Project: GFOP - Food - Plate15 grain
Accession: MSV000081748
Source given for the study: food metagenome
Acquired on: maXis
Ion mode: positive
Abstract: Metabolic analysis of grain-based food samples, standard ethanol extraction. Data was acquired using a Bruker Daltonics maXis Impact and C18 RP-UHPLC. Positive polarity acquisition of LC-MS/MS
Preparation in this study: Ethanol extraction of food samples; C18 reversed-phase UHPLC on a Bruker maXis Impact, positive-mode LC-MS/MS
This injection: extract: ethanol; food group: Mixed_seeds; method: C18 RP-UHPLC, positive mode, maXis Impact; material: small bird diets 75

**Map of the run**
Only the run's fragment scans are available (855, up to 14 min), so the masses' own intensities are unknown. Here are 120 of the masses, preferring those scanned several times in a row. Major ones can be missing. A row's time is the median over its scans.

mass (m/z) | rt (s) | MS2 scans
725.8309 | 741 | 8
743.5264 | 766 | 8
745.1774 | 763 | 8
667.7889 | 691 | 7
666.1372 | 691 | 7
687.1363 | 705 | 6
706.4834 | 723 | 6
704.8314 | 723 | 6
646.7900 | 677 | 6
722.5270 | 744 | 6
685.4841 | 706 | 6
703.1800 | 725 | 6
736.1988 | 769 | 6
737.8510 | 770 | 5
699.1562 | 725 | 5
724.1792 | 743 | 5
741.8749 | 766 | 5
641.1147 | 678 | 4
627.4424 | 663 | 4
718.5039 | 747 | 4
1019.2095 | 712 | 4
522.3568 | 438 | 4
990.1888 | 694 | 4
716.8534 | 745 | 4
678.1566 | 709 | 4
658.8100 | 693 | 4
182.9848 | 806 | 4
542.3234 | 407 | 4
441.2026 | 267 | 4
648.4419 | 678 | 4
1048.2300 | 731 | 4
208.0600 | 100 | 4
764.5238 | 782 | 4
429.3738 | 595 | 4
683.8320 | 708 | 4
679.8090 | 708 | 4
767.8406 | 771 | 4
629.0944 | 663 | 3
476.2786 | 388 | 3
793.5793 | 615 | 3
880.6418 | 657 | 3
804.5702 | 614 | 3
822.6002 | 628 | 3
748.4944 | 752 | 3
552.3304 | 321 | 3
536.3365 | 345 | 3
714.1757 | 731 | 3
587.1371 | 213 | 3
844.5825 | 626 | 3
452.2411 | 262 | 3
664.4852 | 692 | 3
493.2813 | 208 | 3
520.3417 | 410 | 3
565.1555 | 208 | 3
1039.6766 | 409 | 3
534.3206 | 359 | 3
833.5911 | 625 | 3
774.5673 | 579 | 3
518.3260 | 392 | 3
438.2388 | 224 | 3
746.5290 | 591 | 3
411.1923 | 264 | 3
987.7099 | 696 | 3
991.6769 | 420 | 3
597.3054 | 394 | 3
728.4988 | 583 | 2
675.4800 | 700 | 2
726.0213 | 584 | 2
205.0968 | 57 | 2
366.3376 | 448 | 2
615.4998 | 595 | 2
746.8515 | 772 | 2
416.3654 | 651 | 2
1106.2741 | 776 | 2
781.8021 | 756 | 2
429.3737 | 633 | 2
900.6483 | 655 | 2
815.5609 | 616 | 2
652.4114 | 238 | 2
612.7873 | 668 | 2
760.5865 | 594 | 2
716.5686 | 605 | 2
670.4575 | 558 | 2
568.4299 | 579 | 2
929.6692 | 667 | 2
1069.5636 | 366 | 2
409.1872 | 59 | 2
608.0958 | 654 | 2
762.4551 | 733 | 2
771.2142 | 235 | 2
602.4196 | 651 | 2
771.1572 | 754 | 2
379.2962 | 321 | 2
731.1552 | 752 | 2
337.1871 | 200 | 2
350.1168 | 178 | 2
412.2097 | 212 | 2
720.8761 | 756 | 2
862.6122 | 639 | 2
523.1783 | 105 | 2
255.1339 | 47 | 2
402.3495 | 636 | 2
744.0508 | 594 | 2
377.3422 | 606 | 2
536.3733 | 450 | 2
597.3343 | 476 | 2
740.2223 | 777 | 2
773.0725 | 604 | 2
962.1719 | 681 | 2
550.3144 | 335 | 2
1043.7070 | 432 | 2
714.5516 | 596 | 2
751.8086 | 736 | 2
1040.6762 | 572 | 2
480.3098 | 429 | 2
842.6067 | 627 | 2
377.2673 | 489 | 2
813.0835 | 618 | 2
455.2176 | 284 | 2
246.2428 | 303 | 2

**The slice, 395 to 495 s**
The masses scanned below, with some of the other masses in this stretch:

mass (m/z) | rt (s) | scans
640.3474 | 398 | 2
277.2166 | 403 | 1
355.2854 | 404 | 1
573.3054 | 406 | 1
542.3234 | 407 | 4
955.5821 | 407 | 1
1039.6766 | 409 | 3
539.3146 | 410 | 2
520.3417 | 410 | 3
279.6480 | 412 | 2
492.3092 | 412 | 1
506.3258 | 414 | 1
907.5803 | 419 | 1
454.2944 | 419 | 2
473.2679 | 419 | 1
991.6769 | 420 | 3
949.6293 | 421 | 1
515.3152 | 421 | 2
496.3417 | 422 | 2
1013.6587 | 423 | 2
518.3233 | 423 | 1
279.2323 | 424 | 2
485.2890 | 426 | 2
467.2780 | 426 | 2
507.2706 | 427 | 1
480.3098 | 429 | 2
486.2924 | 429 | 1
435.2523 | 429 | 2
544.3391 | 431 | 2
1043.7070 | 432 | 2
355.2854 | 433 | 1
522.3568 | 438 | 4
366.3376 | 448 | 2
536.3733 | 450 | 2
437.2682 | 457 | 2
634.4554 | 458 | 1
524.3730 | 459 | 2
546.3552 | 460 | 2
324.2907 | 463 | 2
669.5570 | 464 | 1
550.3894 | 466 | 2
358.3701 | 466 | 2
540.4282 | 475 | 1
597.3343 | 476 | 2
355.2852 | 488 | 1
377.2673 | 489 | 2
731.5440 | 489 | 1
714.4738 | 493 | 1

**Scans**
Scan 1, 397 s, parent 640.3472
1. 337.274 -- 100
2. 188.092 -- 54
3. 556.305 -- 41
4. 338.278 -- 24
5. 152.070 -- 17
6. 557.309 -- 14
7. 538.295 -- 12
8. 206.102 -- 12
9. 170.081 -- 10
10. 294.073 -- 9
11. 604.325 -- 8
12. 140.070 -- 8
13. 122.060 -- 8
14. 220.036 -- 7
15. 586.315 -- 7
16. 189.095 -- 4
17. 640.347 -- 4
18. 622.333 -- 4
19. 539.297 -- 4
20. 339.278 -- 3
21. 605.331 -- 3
C29H55NO12P+; most likely C29H54NO12P as [M+H]+. No structure assigned. (p = 0.98). Class: Glycerophospholipids.
Possible structures for C29H54NO12P [M+H]+ (probability): CCCCCC=CCC=CCCCCCCCC(=O)OCC(O)COP(=O)(O)OCCNCC1(O)OCC(O)C(O)C1O 44%; CCCCCC=CCC=CCCCCCCCC(=O)OC(CO)COP(=O)(O)OCCNCC1(O)OCC(O)C(O)C1O 27%; Hexosyl LPE 18:2, CCCCCC=CCC=CCCCCCCCC(=O)OC(CO)COP(=O)(O)OCCNC1OC(CO)C(O)C(O)C1O 6%; something else 23%
Assigned peaks: 640.347 = precursor; 604.325 = C29H51NO10P+ loss of 2 H2O; 586.315 = C29H49NO9P+ loss of 3 H2O; 556.305 = C28H47NO8P+; 337.274 = C21H37O3+; 294.073 = C10H17NO7P+; 220.036 = C7H11NO5P+; 206.102 = C8H16NO5+; 188.092 = C8H14NO4+; 170.081 = C8H12NO3+; 152.070 = C8H10NO2+; 140.070 = C7H10NO2+; 122.060 = C7H8NO+

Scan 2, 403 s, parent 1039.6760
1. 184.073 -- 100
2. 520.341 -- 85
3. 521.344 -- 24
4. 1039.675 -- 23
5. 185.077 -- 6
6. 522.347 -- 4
Tentative composition C52H101N2O14P2+.

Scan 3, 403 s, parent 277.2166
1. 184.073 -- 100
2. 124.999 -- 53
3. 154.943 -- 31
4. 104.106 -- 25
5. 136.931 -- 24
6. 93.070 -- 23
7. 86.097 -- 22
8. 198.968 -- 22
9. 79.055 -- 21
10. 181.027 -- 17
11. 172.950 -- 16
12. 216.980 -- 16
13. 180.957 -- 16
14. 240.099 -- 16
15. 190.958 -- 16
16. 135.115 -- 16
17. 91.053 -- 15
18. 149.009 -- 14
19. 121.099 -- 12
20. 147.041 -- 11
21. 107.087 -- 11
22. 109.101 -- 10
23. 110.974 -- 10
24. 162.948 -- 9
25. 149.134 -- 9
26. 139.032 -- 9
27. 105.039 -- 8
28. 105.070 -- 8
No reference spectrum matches. Formula: undetermined. Low-mass fragments fit 109.101 C8H13+, 105.070 C8H9+, 93.070 C7H9+, 86.097 C5H12N+, 79.055 C6H7+.

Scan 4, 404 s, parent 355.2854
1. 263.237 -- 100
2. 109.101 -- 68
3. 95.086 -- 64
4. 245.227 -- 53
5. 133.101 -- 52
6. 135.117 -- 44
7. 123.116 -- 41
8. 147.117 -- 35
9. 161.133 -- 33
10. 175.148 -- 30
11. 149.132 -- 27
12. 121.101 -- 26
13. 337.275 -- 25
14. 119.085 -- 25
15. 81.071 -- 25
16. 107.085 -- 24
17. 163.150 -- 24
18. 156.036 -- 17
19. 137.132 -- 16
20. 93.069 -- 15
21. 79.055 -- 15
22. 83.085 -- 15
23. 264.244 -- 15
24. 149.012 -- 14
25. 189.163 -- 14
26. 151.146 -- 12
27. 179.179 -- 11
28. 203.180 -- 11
C21H39O4+; most likely C21H38O4 as [M+H]+. No structure assigned. (p = 0.94).
Assigned peaks: 337.275 = C21H37O3+ loss of H2O; 263.237 = C18H31O+ loss of C3H8O3; 245.227 = C18H29+; 189.163 = C14H21+; 179.179 = C13H23+; 175.148 = C13H19+; 161.133 = C12H17+; 149.132 = C11H17+; 147.117 = C11H15+; 137.132 = C10H17+; 135.117 = C10H15+; 133.101 = C10H13+; 123.116 = C9H15+; 121.101 = C9H13+; 119.085 = C9H11+; 109.101 = C8H13+; 107.085 = C8H11+; 95.086 = C7H11+; 93.069 = C7H9+; 83.085 = C6H11+; 81.071 = C6H9+; 79.055 = C6H7+

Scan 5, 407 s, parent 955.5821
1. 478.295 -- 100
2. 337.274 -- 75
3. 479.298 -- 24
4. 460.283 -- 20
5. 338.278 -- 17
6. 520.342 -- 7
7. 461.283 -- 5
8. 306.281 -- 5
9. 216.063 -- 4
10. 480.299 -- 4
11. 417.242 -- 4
Tentative composition C46H89N2O14P2+. (p = 0.82). Class: Glycerophospholipids.
Assigned peaks: 306.281 = C20H36NO+; 216.063 = C5H15NO6P+

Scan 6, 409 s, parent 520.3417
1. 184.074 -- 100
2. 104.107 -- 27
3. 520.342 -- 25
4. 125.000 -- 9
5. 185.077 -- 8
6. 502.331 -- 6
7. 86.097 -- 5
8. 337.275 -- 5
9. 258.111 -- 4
Level 3: LPC 18:2 | C26H50NO7P | [M+H]+.
Assigned peaks: 520.342 = precursor; 502.331 = C26H49NO6P+ loss of H2O; 337.275 = C21H37O3+; 184.074 = C5H15NO4P+; 125.000 = C2H6O4P+; 104.107 = C5H14NO+; 86.097 = C5H12N+

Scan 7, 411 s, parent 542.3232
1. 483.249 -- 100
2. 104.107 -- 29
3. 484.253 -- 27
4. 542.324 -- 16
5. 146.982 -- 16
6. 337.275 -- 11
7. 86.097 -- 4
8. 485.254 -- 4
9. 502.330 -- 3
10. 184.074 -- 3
Elutes with scan 6, and the two masses fit one molecule, C26H50NO7P, as [M+H]+ there and [M+Na]+ here. So this ion is probably C26H50NNaO7P+.
Assigned peaks: 542.324 = precursor; 483.249 = C23H41NaO7P+ loss of C3H9N; 337.275 = C21H37O3+; 146.982 = C2H5NaO4P+; 104.107 = C5H14NO+

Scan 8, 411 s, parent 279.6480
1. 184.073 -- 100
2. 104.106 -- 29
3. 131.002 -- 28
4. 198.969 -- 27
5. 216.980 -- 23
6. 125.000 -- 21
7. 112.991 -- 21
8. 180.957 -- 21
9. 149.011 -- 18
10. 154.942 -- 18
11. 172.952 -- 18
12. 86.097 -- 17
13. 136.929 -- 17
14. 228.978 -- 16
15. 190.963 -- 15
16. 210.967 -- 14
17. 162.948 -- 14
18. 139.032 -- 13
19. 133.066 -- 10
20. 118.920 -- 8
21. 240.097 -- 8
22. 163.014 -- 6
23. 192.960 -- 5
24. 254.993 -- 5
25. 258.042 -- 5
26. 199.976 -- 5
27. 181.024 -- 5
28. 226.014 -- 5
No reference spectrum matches. Formula: undetermined.

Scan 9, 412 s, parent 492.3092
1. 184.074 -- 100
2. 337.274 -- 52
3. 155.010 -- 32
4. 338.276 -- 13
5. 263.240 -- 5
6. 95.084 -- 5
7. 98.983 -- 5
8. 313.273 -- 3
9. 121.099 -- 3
C24H47NO7P+; most likely C24H46NO7P as [M+H]+. No structure assigned. (p = 0.98). Class: Glycerophospholipids.
Possible structures for C24H46NO7P [M+H]+ (probability): CCCCCC=CCC=CCCCCCCCC(=O)OCC(O)COP(=O)(O)OCCNC (in silico) 19%; something else 81%
Assigned peaks: 337.274 = C21H37O3+; 184.074 = C5H15NO4P+; 155.010 = C3H8O5P+; 98.983 = H4O4P+; 95.084 = C7H11+

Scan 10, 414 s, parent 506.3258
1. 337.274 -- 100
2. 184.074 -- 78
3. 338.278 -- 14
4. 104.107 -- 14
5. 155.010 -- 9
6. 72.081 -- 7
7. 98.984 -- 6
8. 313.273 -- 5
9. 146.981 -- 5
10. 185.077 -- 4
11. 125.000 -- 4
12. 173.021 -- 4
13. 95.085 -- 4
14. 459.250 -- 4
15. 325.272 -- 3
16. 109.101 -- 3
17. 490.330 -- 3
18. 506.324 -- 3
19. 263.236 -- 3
C25H49NO7P+; most likely C25H48NO7P as [M+H]+. No structure assigned. (p = 0.98). Class: Glycerophospholipids.
Possible structures for C25H48NO7P [M+H]+ (probability): CCCCCC=CCC=CCCCCCCCC(=O)OCC(O)COP(=O)(O)OCCN(C)C (in silico) 19%; CCCCCC=CCC=CCCCCCCCC(=O)OC(CO)COP(=O)(O)OCCN(C)C 7%; something else 74%
Assigned peaks: 506.324 = precursor; 337.274 = C21H37O3+; 313.273 = C19H37O3+; 184.074 = C5H15NO4P+; 155.010 = C3H8O5P+; 125.000 = C2H6O4P+; 104.107 = C5H14NO+; 98.984 = H4O4P+; 72.081 = C4H10N+

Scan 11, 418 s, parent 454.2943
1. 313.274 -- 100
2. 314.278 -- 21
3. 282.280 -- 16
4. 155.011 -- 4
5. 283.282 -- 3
LPE 16:0, C21H44NO7P, [M+H]+; lysophosphatidylethanolamine by its class-specific fragments.
Assigned peaks: 313.274 = C19H37O3+; 282.280 = C18H36NO+

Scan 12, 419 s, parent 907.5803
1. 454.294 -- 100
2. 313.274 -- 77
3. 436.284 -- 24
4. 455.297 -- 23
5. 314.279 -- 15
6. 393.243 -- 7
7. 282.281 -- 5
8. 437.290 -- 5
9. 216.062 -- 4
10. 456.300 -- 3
Appears at about the same time as scan 11, and the two masses fit one molecule, C21H44NO7P, as [M+H]+ there and [2M+H]+ here. The ion is then C42H89N2O14P2+.
Assigned peaks: 282.281 = C18H36NO+

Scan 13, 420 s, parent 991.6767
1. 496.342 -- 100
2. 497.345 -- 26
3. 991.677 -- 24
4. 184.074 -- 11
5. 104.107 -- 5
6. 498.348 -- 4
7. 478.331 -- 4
The ion is C48H101N2O14P2+. (p = 0.98). Class: Glycerophospholipids.
Assigned peaks: 991.677 = precursor; 184.074 = C5H15NO4P+; 104.107 = C5H14NO+

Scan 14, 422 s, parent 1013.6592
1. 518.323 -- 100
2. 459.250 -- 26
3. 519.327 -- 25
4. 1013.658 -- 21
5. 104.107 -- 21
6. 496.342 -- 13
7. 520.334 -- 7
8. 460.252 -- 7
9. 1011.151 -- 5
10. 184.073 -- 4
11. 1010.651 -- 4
The ion is C48H100N2NaO14P2+. (p = 0.99). Class: Glycerophospholipids.
Assigned peaks: 104.107 = C5H14NO+

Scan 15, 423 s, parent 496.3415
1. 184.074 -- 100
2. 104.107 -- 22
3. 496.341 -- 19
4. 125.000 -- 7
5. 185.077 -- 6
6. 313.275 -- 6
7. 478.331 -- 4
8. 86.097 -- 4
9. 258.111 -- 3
Fragments are those of a lysophosphatidylcholine. Mass fits LPC 16:0, C24H50NO7P, as [M+H]+.
Assigned peaks: 496.341 = precursor; 478.331 = C24H49NO6P+ loss of H2O; 313.275 = C19H37O3+; 184.074 = C5H15NO4P+; 125.000 = C2H6O4P+; 104.107 = C5H14NO+; 86.097 = C5H12N+

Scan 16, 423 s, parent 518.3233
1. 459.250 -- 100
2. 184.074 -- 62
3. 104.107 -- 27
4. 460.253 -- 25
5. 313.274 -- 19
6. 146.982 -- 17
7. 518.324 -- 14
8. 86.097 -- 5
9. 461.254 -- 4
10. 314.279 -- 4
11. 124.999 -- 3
Comes out with scan 15, and together they fit one molecule, C24H50NO7P, as [M+H]+ there and [M+Na]+ here. Tentative: LPC 16:0 (C24H50NO7P, [M+Na]+). Belongs to lysophosphatidylcholine.
Assigned peaks: 518.324 = precursor; 459.250 = C21H41NaO7P+ loss of C3H9N; 313.274 = C19H37O3+; 146.982 = C2H5NaO4P+; 104.107 = C5H14NO+; 86.097 = C5H12N+

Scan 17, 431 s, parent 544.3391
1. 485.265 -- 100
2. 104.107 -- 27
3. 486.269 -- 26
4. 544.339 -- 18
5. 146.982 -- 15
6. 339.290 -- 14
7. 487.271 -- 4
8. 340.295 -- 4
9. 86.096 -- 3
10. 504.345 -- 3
Level 3: C26H52NO7P | [M+Na]+ | LPC 18:1 or isomer. Compound class: lysophosphatidylcholine.
Assigned peaks: 485.265 = C23H43NaO7P+ loss of C3H9N; 339.290 = C21H39O3+; 146.982 = C2H5NaO4P+; 104.107 = C5H14NO+; 86.096 = C5H12N+

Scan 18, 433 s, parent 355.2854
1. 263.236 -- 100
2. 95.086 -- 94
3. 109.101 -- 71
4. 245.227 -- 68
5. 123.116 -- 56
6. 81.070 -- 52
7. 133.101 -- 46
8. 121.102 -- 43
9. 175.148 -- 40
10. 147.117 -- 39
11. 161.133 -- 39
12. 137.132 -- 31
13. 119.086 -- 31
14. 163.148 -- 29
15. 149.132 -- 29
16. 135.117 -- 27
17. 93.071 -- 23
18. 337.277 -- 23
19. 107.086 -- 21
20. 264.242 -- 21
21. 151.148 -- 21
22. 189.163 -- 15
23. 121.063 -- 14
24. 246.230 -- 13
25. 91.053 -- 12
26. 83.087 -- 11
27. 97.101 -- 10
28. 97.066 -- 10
C21H39O4+; most likely C21H38O4 as [M+H]+. No structure assigned. (p = 0.95).
Assigned peaks: 263.236 = C18H31O+ loss of C3H8O3; 245.227 = C18H29+; 189.163 = C14H21+; 175.148 = C13H19+; 163.148 = C12H19+; 161.133 = C12H17+; 151.148 = C11H19+; 149.132 = C11H17+; 147.117 = C11H15+; 137.132 = C10H17+; 135.117 = C10H15+; 133.101 = C10H13+; 123.116 = C9H15+; 121.102 = C9H13+; 119.086 = C9H11+; 109.101 = C8H13+; 107.086 = C8H11+; 97.101 = C7H13+; 95.086 = C7H11+; 93.071 = C7H9+; 91.053 = C7H7+; 83.087 = C6H11+; 81.070 = C6H9+

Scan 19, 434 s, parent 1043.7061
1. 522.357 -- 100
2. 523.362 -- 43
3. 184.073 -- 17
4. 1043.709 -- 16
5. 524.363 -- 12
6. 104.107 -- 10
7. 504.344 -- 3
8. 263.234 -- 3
Appears at about the same time as scan 17, and together they fit one molecule, C26H52NO7P, as [M+Na]+ there and [2M+H]+ here. So this ion is probably C52H105N2O14P2+.

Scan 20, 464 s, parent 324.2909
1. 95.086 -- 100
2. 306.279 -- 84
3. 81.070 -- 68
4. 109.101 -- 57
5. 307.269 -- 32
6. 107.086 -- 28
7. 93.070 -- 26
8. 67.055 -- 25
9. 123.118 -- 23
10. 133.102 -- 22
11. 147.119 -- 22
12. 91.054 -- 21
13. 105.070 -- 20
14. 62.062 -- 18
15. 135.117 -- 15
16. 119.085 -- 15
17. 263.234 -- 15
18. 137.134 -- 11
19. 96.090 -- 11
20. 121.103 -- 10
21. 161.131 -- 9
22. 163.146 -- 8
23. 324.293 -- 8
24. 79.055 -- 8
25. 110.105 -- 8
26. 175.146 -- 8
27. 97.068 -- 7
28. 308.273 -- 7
C20H38NO2+; most likely C20H37NO2 as [M+H]+. No structure assigned. (p = 0.98).
Assigned peaks: 306.279 = C20H36NO+ loss of H2O; 135.117 = C10H15+; 133.102 = C10H13+; 119.085 = C9H11+; 109.101 = C8H13+; 107.086 = C8H11+; 105.070 = C8H9+; 95.086 = C7H11+; 93.070 = C7H9+; 91.054 = C7H7+; 81.070 = C6H9+; 79.055 = C6H7+; 67.055 = C5H7+

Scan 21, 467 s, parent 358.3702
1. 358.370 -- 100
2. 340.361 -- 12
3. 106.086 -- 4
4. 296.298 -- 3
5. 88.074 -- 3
The ion is C22H48NO2+. A better scan would help confirm this.

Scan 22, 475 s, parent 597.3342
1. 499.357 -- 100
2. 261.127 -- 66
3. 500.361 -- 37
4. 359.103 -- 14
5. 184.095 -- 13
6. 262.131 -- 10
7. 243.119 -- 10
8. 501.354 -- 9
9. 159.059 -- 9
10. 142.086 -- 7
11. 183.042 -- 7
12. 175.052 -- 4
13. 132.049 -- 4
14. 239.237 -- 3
Tentatively hexadecanoyl-4'-phosphopantetheine, CCCCCCCCCCCCCCCC(=O)SCCNC(=O)CCNC(=O)C(O)C(C)(C)COP(=O)(O)O or a related isomer (C27H53N2O8PS, [M+H]+). (p = 0.64).
Assigned peaks: 499.357 = C27H51N2O4S+ loss of H3PO4; 359.103 = C11H24N2O7PS+; 183.042 = C5H12O5P+; 159.059 = C6H11N2OS+; 142.086 = C7H12NO2+

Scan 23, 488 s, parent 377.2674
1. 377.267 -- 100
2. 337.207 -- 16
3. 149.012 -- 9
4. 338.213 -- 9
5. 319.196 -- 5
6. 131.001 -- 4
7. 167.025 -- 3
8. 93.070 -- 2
The ion is C21H38NaO4+. Another ion of the same compound would help confirm this.

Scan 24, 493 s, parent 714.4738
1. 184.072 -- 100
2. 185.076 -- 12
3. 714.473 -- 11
Tentative composition C38H69NO9P+. (p = 0.72). Class: Glycerophospholipids.
Assigned peaks: 714.473 = precursor; 184.072 = C5H15NO4P+

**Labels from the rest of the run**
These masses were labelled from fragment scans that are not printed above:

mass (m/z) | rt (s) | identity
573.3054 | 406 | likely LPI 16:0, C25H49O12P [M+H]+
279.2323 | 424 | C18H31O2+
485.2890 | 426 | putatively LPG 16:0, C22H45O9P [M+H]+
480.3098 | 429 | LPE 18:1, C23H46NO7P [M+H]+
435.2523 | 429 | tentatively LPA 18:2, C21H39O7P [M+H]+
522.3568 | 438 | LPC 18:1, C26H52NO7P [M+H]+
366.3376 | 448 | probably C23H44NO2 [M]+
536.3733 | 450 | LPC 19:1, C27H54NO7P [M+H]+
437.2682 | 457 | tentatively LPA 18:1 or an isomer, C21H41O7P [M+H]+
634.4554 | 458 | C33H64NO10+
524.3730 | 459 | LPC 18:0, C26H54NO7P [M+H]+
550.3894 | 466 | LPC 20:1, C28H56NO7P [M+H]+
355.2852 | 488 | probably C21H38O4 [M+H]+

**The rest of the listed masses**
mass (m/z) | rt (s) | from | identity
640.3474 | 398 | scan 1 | probably C29H54NO12P [M+H]+
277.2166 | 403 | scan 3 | unknown
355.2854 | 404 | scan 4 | probably C21H38O4 [M+H]+
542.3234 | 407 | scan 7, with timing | probably [M+Na]+ of the molecule that gives 520.3417 (LPC 18:2)
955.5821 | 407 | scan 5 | tentatively C46H89N2O14P2+
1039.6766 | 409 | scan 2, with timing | probably [2M+H]+ of the molecule that gives 520.3417 (LPC 18:2)
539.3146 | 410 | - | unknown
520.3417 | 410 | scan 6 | LPC 18:2, C26H50NO7P [M+H]+
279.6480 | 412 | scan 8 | unknown
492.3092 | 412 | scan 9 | probably C24H46NO7P [M+H]+
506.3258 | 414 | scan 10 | probably C25H48NO7P [M+H]+
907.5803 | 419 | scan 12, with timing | probably [2M+H]+ of the molecule that gives 454.2944 (LPE 16:0)
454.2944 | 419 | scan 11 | LPE 16:0, C21H44NO7P [M+H]+
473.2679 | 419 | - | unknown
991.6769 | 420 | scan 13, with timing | probably [2M+H]+ of the molecule that gives 496.3417 (LPC 16:0)
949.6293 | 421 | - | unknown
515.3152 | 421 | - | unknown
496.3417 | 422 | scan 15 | LPC 16:0, C24H50NO7P [M+H]+
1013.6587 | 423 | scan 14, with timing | probably [2M+Na]+ of the molecule that gives 496.3417 (LPC 16:0)
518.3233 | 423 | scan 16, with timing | probably [M+Na]+ of the molecule that gives 496.3417 (LPC 16:0)
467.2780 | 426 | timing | probably [M+H-H2O]+ of the molecule that gives 485.2890 (putatively LPG 16:0)
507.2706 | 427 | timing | probably [M+Na]+ of the molecule that gives 485.2890 (putatively LPG 16:0)
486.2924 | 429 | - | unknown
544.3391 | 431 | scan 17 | tentatively LPC 18:1 or an isomer, C26H52NO7P [M+Na]+
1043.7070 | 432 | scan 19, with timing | probably [2M+H]+ of the molecule that gives 544.3391 (tentatively LPC 18:1 or an isomer)
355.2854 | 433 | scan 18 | probably C21H38O4 [M+H]+
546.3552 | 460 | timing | probably [M+Na]+ of the molecule that gives 524.3730 (LPC 18:0)
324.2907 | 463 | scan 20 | probably C20H37NO2 [M+H]+
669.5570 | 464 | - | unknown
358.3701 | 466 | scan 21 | probably C22H48NO2+
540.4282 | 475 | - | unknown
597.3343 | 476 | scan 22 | tentatively hexadecanoyl-4'-phosphopantetheine or an isomer, C27H53N2O8PS [M+H]+
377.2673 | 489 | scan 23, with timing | probably [M+Na]+ of the molecule that gives 355.2852 (C21H38O4)
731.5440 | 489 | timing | probably [2M+Na]+ of the molecule that gives 355.2852 (C21H38O4)
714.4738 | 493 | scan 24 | tentatively C38H69NO9P+

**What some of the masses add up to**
- At 410 s, 3 masses probably come from one molecule, LPC 18:2 (C26H50NO7P): 520.3417 [M+H]+, 542.3234 [M+Na]+ and 1039.6766 [2M+H]+.
- At 419 s, 2 masses probably come from one molecule, LPE 16:0 (C21H44NO7P): 454.2944 [M+H]+ and 907.5803 [2M+H]+.
- At 422 s, 4 masses probably come from one molecule, LPC 16:0 (C24H50NO7P): 496.3417 [M+H]+, 518.3233 [M+Na]+, 991.6769 [2M+H]+ and 1013.6587 [2M+Na]+.
- At 426 s, 3 masses probably come from one molecule, putatively LPG 16:0 (C22H45O9P): 485.2890 [M+H]+, 507.2706 [M+Na]+ and 467.2780 [M+H-H2O]+.
- At 431 s, 2 masses probably come from one molecule, tentatively LPC 18:1 or an isomer (C26H52NO7P): 544.3391 [M+Na]+ and 1043.7070 [2M+H]+.
- At 459 s, 2 masses probably come from one molecule, LPC 18:0 (C26H54NO7P): 524.3730 [M+H]+ and 546.3552 [M+Na]+.
- At 488 s, 3 masses probably come from one molecule, C21H38O4: 355.2852 [M+H]+, 377.2673 [M+Na]+ and 731.5440 [2M+Na]+.